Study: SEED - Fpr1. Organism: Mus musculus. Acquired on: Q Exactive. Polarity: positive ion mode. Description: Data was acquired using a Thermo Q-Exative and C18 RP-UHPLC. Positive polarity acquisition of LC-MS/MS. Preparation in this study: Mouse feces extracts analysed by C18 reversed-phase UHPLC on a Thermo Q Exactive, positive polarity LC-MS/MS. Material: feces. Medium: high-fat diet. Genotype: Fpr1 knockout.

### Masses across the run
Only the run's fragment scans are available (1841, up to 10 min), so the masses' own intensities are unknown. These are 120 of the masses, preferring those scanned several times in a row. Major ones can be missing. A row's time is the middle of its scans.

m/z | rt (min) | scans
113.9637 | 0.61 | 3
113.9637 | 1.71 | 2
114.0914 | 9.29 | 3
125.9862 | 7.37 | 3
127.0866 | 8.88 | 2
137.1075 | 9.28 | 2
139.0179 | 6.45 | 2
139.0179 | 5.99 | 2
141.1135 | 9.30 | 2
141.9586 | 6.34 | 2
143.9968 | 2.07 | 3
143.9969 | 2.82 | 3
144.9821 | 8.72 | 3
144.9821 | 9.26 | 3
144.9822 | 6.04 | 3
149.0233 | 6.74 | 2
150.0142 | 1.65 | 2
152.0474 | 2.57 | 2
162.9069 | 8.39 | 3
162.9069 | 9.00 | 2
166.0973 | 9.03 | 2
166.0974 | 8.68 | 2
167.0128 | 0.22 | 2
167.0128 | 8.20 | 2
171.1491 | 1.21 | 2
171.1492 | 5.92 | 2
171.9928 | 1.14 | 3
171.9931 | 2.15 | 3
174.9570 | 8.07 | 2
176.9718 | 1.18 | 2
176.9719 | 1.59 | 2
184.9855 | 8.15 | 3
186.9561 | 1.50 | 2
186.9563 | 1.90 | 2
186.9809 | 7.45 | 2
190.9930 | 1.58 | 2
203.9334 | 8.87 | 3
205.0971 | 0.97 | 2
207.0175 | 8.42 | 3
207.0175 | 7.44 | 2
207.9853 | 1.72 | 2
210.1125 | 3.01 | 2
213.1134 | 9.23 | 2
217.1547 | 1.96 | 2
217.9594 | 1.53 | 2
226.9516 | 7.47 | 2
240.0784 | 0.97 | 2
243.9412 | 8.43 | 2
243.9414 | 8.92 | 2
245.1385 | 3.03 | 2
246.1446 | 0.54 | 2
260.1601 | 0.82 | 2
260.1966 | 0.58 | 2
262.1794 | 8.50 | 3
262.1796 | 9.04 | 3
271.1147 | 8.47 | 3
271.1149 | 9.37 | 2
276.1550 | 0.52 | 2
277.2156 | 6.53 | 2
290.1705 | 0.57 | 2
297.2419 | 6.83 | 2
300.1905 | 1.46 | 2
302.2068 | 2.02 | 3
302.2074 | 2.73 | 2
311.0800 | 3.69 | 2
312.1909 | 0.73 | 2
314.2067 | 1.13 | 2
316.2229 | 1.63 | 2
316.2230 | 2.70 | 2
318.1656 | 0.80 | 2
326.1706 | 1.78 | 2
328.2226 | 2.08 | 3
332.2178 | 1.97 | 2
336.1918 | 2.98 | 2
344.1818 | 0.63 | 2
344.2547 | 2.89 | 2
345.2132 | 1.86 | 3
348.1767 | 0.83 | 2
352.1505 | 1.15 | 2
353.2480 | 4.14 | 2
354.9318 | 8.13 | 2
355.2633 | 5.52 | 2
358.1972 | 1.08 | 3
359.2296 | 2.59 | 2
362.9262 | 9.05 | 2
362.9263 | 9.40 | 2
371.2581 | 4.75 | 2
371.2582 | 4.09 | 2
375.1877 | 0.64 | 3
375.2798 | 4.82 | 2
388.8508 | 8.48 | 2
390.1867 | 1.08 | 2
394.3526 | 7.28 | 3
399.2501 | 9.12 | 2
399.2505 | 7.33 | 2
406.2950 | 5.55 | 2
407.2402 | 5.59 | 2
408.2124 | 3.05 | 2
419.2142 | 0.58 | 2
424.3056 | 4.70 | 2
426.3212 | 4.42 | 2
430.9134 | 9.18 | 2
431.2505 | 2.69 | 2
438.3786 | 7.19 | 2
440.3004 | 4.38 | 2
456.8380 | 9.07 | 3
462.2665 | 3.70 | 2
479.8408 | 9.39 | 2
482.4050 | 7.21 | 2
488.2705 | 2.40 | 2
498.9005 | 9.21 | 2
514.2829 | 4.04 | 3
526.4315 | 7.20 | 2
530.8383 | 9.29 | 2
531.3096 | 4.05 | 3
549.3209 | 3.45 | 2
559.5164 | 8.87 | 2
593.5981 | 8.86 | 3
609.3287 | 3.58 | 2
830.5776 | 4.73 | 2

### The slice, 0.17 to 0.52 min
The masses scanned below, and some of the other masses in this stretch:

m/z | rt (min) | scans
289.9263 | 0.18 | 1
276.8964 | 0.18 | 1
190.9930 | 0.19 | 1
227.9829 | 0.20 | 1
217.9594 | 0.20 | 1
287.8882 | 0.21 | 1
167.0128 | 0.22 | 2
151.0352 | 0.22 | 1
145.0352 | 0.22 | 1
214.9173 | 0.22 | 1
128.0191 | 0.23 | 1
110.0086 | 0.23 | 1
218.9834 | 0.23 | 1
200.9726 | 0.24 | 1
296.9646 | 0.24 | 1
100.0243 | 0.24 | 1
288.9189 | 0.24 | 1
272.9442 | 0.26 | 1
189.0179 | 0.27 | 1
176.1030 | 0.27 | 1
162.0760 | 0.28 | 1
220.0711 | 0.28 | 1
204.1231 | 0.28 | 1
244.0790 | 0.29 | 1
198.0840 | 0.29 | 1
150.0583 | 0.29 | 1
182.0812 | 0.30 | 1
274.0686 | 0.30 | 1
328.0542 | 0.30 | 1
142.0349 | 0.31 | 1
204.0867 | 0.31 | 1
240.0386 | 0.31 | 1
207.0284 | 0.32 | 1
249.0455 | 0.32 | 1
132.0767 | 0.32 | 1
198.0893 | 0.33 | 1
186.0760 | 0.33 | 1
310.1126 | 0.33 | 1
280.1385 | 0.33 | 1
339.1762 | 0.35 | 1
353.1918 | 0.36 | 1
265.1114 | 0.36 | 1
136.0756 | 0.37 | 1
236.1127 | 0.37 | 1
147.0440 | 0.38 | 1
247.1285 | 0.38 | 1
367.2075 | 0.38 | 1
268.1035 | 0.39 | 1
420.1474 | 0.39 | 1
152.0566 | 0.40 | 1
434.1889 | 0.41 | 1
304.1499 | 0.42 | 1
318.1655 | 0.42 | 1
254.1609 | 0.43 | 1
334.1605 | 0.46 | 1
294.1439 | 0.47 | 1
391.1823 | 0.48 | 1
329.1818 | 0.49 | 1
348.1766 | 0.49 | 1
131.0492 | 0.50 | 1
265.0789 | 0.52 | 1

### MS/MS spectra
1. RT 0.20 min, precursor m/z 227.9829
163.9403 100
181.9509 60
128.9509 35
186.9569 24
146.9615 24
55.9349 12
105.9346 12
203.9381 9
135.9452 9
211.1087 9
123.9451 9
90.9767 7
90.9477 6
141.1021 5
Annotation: Likely inorganic or metal-containing ion.

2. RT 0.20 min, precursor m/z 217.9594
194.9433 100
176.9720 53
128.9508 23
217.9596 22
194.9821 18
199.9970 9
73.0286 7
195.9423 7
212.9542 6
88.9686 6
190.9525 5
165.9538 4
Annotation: Likely inorganic or metal-containing ion.

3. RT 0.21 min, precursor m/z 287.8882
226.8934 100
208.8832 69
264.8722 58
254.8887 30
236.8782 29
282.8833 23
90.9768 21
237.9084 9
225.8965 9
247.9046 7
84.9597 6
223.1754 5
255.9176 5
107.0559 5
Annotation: Likely inorganic or metal-containing ion.

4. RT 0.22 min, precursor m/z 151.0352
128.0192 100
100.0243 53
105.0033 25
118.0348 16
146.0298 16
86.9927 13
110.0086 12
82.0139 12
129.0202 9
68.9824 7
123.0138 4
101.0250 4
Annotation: Probably not a sample metabolite as such: magnesium adduct ion, MgC5H7N2O2+.

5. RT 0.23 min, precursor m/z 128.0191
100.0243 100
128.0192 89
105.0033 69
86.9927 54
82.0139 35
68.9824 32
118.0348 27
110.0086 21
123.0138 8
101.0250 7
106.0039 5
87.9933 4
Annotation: Probably not a sample metabolite as such: magnesium adduct ion, MgC3H6NO3+.

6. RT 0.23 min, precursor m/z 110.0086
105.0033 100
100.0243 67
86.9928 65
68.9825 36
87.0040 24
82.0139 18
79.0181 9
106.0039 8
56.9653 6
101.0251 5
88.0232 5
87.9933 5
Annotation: Probably not a sample metabolite as such: magnesium adduct ion, MgC3H4NO2+.

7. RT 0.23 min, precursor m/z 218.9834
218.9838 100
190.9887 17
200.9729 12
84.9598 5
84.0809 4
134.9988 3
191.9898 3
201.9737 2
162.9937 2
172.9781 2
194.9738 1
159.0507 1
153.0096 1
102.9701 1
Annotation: Tentative composition C7H4N2NaO3S+. The call may need more than this one scan.
Assigned peaks:
134.9988 C4H4N2NaS+ (C3O3 lost)
162.9937 C5H4N2NaOS+ (C2O2 lost)
190.9887 C6H4N2NaO2S+ (CO lost)
218.9838 precursor

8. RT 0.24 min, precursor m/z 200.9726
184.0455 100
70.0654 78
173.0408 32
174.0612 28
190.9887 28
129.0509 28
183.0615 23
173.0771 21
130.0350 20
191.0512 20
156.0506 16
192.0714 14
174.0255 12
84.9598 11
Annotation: Probably not a sample metabolite as such: iron adduct ion, FeC5H7NO4+. This scan alone may not settle the call.

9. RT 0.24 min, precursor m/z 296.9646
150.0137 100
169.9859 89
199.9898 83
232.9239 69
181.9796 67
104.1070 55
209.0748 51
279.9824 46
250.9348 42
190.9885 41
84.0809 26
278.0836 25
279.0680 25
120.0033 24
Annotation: Likely inorganic or metal-containing ion. This scan alone may not settle the call.

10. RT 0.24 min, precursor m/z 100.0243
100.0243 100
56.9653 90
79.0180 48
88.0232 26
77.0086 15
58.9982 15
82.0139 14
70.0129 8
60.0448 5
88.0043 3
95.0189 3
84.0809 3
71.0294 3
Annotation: Losses from the precursor: H2O to 82.0139. No confident formula. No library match.

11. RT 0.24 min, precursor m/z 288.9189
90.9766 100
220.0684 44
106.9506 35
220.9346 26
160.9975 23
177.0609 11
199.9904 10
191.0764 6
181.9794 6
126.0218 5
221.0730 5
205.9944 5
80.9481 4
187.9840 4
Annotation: Likely inorganic or metal-containing ion. This scan alone may not settle the call.

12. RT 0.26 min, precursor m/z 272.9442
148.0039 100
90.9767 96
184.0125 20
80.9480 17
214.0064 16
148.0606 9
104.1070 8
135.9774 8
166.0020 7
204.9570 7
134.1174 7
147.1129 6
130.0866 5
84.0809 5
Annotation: Likely inorganic or metal-containing ion. This scan alone may not settle the call.

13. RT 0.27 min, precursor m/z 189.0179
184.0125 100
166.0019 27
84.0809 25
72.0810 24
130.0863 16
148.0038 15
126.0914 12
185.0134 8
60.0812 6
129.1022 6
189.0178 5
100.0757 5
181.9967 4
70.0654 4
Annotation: No confident formula. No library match.

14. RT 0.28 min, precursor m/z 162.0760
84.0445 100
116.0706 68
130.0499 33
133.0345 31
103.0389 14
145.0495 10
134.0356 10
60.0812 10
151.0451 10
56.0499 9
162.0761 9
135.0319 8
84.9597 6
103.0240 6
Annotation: [M+H]+ of C6H11NO4, probably Glutamic acid gamma methyl ester, COC(=O)CCC(N)C(=O)O. Likely class: Carboxylic acids and derivatives.
Assigned peaks:
56.0499 C3H6N+
60.0812 C3H10N+
84.0445 C4H6NO+ (C2H6O3 lost)
103.0389 C4H7O3+ (C2H5NO lost)
116.0706 C5H10NO2+ (CH2O2 lost)
130.0499 C5H8NO3+ (CH4O lost)
145.0495 C6H9O4+ (NH3 lost)
162.0761 precursor
Candidates for C6H11NO4 [M+H]+, with the chance of each:
Glutamic acid gamma methyl ester, COC(=O)CCC(N)C(=O)O (0.84)
other (0.16)

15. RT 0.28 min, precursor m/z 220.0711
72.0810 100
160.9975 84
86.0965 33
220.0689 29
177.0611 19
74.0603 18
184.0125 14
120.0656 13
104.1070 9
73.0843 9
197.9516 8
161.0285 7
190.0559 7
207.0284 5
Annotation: Ion formula C6H16NNaO4P+; adduct and structure open. Another ion of the same compound would help confirm this.
Assigned peaks:
72.0810 C4H10N+
74.0603 C3H8NO+
86.0965 C5H12N+
104.1070 C5H14NO+
160.9975 C3H7NaO4P+ (C3H9N lost)
220.0689 precursor

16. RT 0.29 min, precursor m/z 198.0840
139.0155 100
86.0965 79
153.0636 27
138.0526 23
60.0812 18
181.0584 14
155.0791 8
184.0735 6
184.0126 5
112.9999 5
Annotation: Losses from the precursor: NH3 to 181.0584, CH3NO to 153.0636. Low-mass fragments fit 60.0812 C3H10N+. No confident formula. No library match.

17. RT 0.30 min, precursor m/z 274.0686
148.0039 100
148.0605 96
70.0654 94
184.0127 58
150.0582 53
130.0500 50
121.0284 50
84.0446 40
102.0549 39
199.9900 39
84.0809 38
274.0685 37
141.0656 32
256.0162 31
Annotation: Low-mass fragments fit 148.0605 C5H10NO4+, 141.0656 C6H9N2O2+, 130.0500 C5H8NO3+, 102.0549 C4H8NO2+, 84.0809 C5H10N+, 84.0446 C4H6NO+, 70.0654 C4H8N+. Possible markers: 84.0809 (lysine or pipecolate immonium), 84.0446 (glutamate or glutamine fragment), 70.0654 (proline immonium). No confident formula. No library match.

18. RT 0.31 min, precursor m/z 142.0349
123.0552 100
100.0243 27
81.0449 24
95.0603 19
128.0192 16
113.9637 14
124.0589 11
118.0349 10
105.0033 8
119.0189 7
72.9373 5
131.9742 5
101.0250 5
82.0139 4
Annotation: Probably not a sample metabolite as such: magnesium adduct ion, MgC4H8NO3+.

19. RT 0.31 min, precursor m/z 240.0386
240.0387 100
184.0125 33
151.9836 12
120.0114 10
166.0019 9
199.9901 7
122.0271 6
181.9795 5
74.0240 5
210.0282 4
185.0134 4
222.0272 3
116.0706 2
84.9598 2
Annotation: Losses from the precursor: CH2O to 210.0282. Low-mass fragments fit 74.0240 C2H4NO2+. No confident formula. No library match.

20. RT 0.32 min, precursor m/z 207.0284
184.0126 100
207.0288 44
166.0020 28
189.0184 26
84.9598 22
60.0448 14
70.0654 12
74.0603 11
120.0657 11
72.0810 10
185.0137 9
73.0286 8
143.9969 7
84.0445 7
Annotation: Probably not a sample metabolite as such: calcium adduct ion, CaC4H11N2O5+.

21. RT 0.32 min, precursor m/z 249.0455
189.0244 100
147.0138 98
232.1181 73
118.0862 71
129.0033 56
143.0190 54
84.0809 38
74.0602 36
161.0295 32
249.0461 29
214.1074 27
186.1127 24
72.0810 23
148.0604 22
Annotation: Losses from the precursor: C2H4O2 to 189.0244. No confident formula. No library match.

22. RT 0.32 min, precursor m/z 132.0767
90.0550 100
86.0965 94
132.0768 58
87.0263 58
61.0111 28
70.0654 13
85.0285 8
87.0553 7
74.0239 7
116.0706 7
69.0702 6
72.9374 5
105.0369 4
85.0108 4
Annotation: Tentatively Creatine, CN(CC(=O)O)C(=N)N (C4H9N3O2, [M+H]+). Some main peaks are unassigned, so the spectrum may be mixed.

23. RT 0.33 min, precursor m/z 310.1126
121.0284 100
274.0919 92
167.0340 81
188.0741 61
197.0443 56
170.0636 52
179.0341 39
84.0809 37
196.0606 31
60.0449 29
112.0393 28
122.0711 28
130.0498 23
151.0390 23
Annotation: Tentatively N-acetylneuraminate, CC(=O)NC1C(O)CC(O)(C(=O)O)OC1C(O)C(O)CO (C11H19NO9, [M+H]+). Likely class: Organooxygen compounds.
Assigned peaks:
60.0449 C2H6NO+
84.0809 C5H10N+
112.0393 C5H6NO2+
121.0284 C7H5O2+
130.0498 C5H8NO3+
151.0390 C8H7O3+
167.0340 C8H7O4+
179.0341 C9H7O4+
196.0606 C9H10NO4+
197.0443 C9H9O5+
274.0919 C11H16NO7+ (2 H2O lost)
Candidates for C11H19NO9 [M+H]+, with the chance of each:
N-acetylneuraminate, CC(=O)NC1C(O)CC(O)(C(=O)O)OC1C(O)C(O)CO (0.65)
Aceneuramic acid, CC(=O)NC(C(O)CC(=O)C(=O)O)C(O)C(O)C(O)CO (0.06)
other (0.29)

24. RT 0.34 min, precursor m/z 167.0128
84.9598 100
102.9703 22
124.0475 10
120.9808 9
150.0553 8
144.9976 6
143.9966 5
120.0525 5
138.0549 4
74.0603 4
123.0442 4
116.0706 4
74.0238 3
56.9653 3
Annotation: Probably not a sample metabolite as such: calcium adduct ion, CaC5H7N2O2+.

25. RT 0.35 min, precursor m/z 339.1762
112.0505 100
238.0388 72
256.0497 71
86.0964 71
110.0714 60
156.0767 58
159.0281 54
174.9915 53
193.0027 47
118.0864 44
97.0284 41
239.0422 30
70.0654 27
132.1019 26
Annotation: Low-mass fragments fit 156.0767 C6H10N3O2+, 132.1019 C6H14NO2+, 118.0864 C5H12NO2+, 112.0505 C4H6N3O+, 110.0714 C5H8N3+, 97.0284 C5H5O2+, 86.0964 C5H12N+, 70.0654 C4H8N+. Possible markers: 110.0714 (histidine immonium), 86.0964 (leucine or isoleucine immonium), 70.0654 (proline immonium). No confident formula. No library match.

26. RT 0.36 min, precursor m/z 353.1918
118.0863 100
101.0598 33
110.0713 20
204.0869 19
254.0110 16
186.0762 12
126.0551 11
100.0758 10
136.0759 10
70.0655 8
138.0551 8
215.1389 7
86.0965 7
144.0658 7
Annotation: Tentative formulas, best first: C14H29N2O8+, score 0.70; C15H33N2O3S2+, score 0.15. Assuming C14H29N2O8+: fragment formulas: 215.1389 C10H19N2O3+, 204.0869 C8H14NO5+, 186.0762 C8H12NO4+, 144.0658 C6H10NO3+, 138.0551 C7H8NO2+, 136.0759 C8H10NO+, 126.0551 C6H8NO2+, 118.0863 C5H12NO2+, 101.0598 C5H9O2+, 100.0758 C5H10NO+, 86.0965 C5H12N+, 70.0655 C4H8N+. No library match.

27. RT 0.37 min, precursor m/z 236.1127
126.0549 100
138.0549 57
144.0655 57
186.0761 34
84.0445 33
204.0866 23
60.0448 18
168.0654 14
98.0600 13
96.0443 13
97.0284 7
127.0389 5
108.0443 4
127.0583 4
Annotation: Likely Methyl 2-acetamido-2-deoxy-glucopyranoside, COC1OC(CO)C(O)C(O)C1NC(C)=O or a close isomer (C9H17NO6, [M+H]+). Likely class: Organooxygen compounds.
Assigned peaks:
60.0448 C2H6NO+
84.0445 C4H6NO+
96.0443 C5H6NO+
97.0284 C5H5O2+
98.0600 C5H8NO+
108.0443 C6H6NO+
126.0549 C6H8NO2+
127.0389 C6H7O3+
138.0549 C7H8NO2+
144.0655 C6H10NO3+ (C3H8O3 lost)
168.0654 C8H10NO3+
186.0761 C8H12NO4+
204.0866 C8H14NO5+ (CH4O lost)
Candidates for C9H17NO6 [M+H]+, with the chance of each:
Methyl 2-acetamido-2-deoxy-glucopyranoside, COC1OC(CO)C(O)C(O)C1NC(C)=O (0.30)
COC1OC(CO)C(O)C(NC(C)=O)C1O (0.04)
COC1OC(C(O)CO)C(O)C1NC(C)=O (0.03)
other (0.63)

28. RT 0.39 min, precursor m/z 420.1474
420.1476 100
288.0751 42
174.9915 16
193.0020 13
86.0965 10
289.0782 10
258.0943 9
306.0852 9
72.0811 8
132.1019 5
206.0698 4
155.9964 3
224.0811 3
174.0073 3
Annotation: Losses from the precursor: C6H10O5 to 258.0943. Low-mass fragments fit 132.1019 C6H14NO2+, 86.0965 C5H12N+, 72.0811 C4H10N+. Possible markers: 86.0965 (leucine or isoleucine immonium). No confident formula. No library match.

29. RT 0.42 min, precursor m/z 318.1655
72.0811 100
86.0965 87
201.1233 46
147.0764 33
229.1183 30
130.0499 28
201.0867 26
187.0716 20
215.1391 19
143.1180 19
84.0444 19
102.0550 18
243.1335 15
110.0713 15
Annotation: Likely formula C13H23N3O6 ([M+H]+, ion C13H24N3O6+).
Assigned peaks:
72.0811 C4H10N+
84.0444 C4H6NO+
86.0965 C5H12N+
102.0550 C4H8NO2+
110.0713 C5H8N3+
130.0499 C5H8NO3+
143.1180 C7H15N2O+
147.0764 C5H11N2O3+
187.0716 C7H11N2O4+
201.0867 C8H13N2O4+
201.1233 C9H17N2O3+
215.1391 C10H19N2O3+
229.1183 C10H17N2O4+ (C3H7NO2 lost)
243.1335 C11H19N2O4+ (C2H5NO2 lost)

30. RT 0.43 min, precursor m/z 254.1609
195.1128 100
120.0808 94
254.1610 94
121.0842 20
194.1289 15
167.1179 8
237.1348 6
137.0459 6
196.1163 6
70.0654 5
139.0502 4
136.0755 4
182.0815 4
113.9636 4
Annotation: Ion formula C11H20N5O2+; adduct and structure open. Likely class: Carboxylic acids and derivatives.
Assigned peaks:
70.0654 C4H8N+
120.0808 C8H10N+
136.0755 C8H10NO+
137.0459 C5H5N4O+
139.0502 C6H7N2O2+
167.1179 C9H15N2O+ (C2H5N3O lost)
194.1289 C10H16N3O+ (CH4N2O lost)
195.1128 C10H15N2O2+ (CH5N3 lost)
237.1348 C11H17N4O2+ (NH3 lost)
254.1610 precursor

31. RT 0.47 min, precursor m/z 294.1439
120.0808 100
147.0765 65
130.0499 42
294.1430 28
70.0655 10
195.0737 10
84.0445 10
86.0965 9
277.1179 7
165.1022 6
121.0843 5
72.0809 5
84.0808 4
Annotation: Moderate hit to Phe-Gln, NC(=O)CCC(NC(=O)C(N)Cc1ccccc1)C(=O)O; C14H19N3O4 as [M+H]+. The formula is firmer than the structure. Belongs to Organic acids and derivatives > Carboxylic acids and derivatives.
Assigned peaks:
84.0445 C4H6NO+
84.0808 C5H10N+
86.0965 C5H12N+
120.0808 C8H10N+
130.0499 C5H8NO3+
147.0765 C5H11N2O3+
165.1022 C9H13N2O+
277.1179 C14H17N2O4+ (NH3 lost)
294.1430 precursor

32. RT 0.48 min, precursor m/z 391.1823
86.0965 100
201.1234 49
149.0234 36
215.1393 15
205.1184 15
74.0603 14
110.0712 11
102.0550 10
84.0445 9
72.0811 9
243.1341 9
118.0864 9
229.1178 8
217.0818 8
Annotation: Low-mass fragments fit 118.0864 C5H12NO2+, 110.0712 C5H8N3+, 102.0550 C4H8NO2+, 86.0965 C5H12N+, 84.0445 C4H6NO+, 74.0603 C3H8NO+, 72.0811 C4H10N+. Possible markers: 86.0965 (leucine or isoleucine immonium). No confident formula. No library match.

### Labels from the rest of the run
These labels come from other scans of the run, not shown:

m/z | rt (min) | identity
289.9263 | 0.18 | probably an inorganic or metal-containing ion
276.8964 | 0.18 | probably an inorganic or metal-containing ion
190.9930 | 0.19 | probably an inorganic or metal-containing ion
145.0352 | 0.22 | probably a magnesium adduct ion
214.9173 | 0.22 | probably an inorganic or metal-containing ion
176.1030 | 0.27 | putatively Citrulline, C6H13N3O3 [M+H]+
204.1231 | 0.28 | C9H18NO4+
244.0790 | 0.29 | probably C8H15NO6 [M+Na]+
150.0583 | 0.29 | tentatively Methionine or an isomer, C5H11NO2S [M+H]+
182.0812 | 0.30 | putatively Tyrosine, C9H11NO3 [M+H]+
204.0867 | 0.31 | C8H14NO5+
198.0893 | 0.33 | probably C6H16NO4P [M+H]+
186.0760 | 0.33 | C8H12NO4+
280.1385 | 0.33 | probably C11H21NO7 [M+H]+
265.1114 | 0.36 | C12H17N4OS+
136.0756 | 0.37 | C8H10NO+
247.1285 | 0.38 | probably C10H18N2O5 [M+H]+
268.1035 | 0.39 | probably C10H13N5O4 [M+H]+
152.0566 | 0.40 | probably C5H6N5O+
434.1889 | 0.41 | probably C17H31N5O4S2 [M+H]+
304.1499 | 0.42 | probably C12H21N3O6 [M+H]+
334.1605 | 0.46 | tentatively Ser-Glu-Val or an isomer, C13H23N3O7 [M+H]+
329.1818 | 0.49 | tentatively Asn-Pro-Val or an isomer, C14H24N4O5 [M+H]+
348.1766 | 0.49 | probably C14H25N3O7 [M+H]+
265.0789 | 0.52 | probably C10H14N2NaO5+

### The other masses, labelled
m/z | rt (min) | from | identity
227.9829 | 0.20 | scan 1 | probably an inorganic or metal-containing ion
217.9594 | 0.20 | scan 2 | probably an inorganic or metal-containing ion
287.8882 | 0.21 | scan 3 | probably an inorganic or metal-containing ion
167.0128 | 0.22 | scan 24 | probably a calcium adduct ion
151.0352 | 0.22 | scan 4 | probably a magnesium adduct ion
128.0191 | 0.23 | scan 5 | probably a magnesium adduct ion
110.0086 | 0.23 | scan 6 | probably a magnesium adduct ion
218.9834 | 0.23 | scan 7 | tentatively C7H4N2NaO3S+
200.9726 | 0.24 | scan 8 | probably an iron adduct ion
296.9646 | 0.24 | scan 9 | probably an inorganic or metal-containing ion
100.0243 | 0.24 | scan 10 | unknown
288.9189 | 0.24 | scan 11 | probably an inorganic or metal-containing ion
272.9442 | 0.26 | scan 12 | probably an inorganic or metal-containing ion
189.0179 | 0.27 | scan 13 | unknown
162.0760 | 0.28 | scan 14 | likely Glutamic acid gamma methyl ester, C6H11NO4 [M+H]+
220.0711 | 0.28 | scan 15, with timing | probably [M+Na]+ of the molecule that gives 198.0893 (C6H16NO4P)
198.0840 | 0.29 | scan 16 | unknown
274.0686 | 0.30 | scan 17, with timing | probably [M+K]+ of the molecule that gives 236.1127 (likely Methyl 2-acetamido-2-deoxy-glucopyranoside or an isomer)
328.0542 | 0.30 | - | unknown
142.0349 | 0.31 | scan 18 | probably a magnesium adduct ion
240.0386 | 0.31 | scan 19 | unknown
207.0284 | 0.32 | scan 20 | probably a calcium adduct ion
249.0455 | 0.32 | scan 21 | unknown
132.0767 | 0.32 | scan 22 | tentatively Creatine, C4H9N3O2 [M+H]+ (the spectrum may be mixed)
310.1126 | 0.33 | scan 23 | tentatively N-acetylneuraminate, C11H19NO9 [M+H]+
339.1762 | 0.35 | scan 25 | unknown
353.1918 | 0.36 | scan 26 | unknown
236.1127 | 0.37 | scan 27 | likely Methyl 2-acetamido-2-deoxy-glucopyranoside or an isomer, C9H17NO6 [M+H]+
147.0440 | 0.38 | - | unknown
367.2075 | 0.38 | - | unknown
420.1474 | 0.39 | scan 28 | unknown
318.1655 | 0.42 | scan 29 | probably C13H23N3O6 [M+H]+
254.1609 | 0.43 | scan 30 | C11H20N5O2+
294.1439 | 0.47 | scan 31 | tentatively Phe-Gln or an isomer, C14H19N3O4 [M+H]+
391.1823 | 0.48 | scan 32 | unknown
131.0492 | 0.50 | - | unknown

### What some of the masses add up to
- At 0.33 min, 2 masses probably come from one molecule, C6H16NO4P: 198.0893 [M+H]+ and 220.0711 [M+Na]+.
- At 0.37 min, 2 masses probably come from one molecule, likely Methyl 2-acetamido-2-deoxy-glucopyranoside or an isomer (C9H17NO6): 236.1127 [M+H]+ and 274.0686 [M+K]+.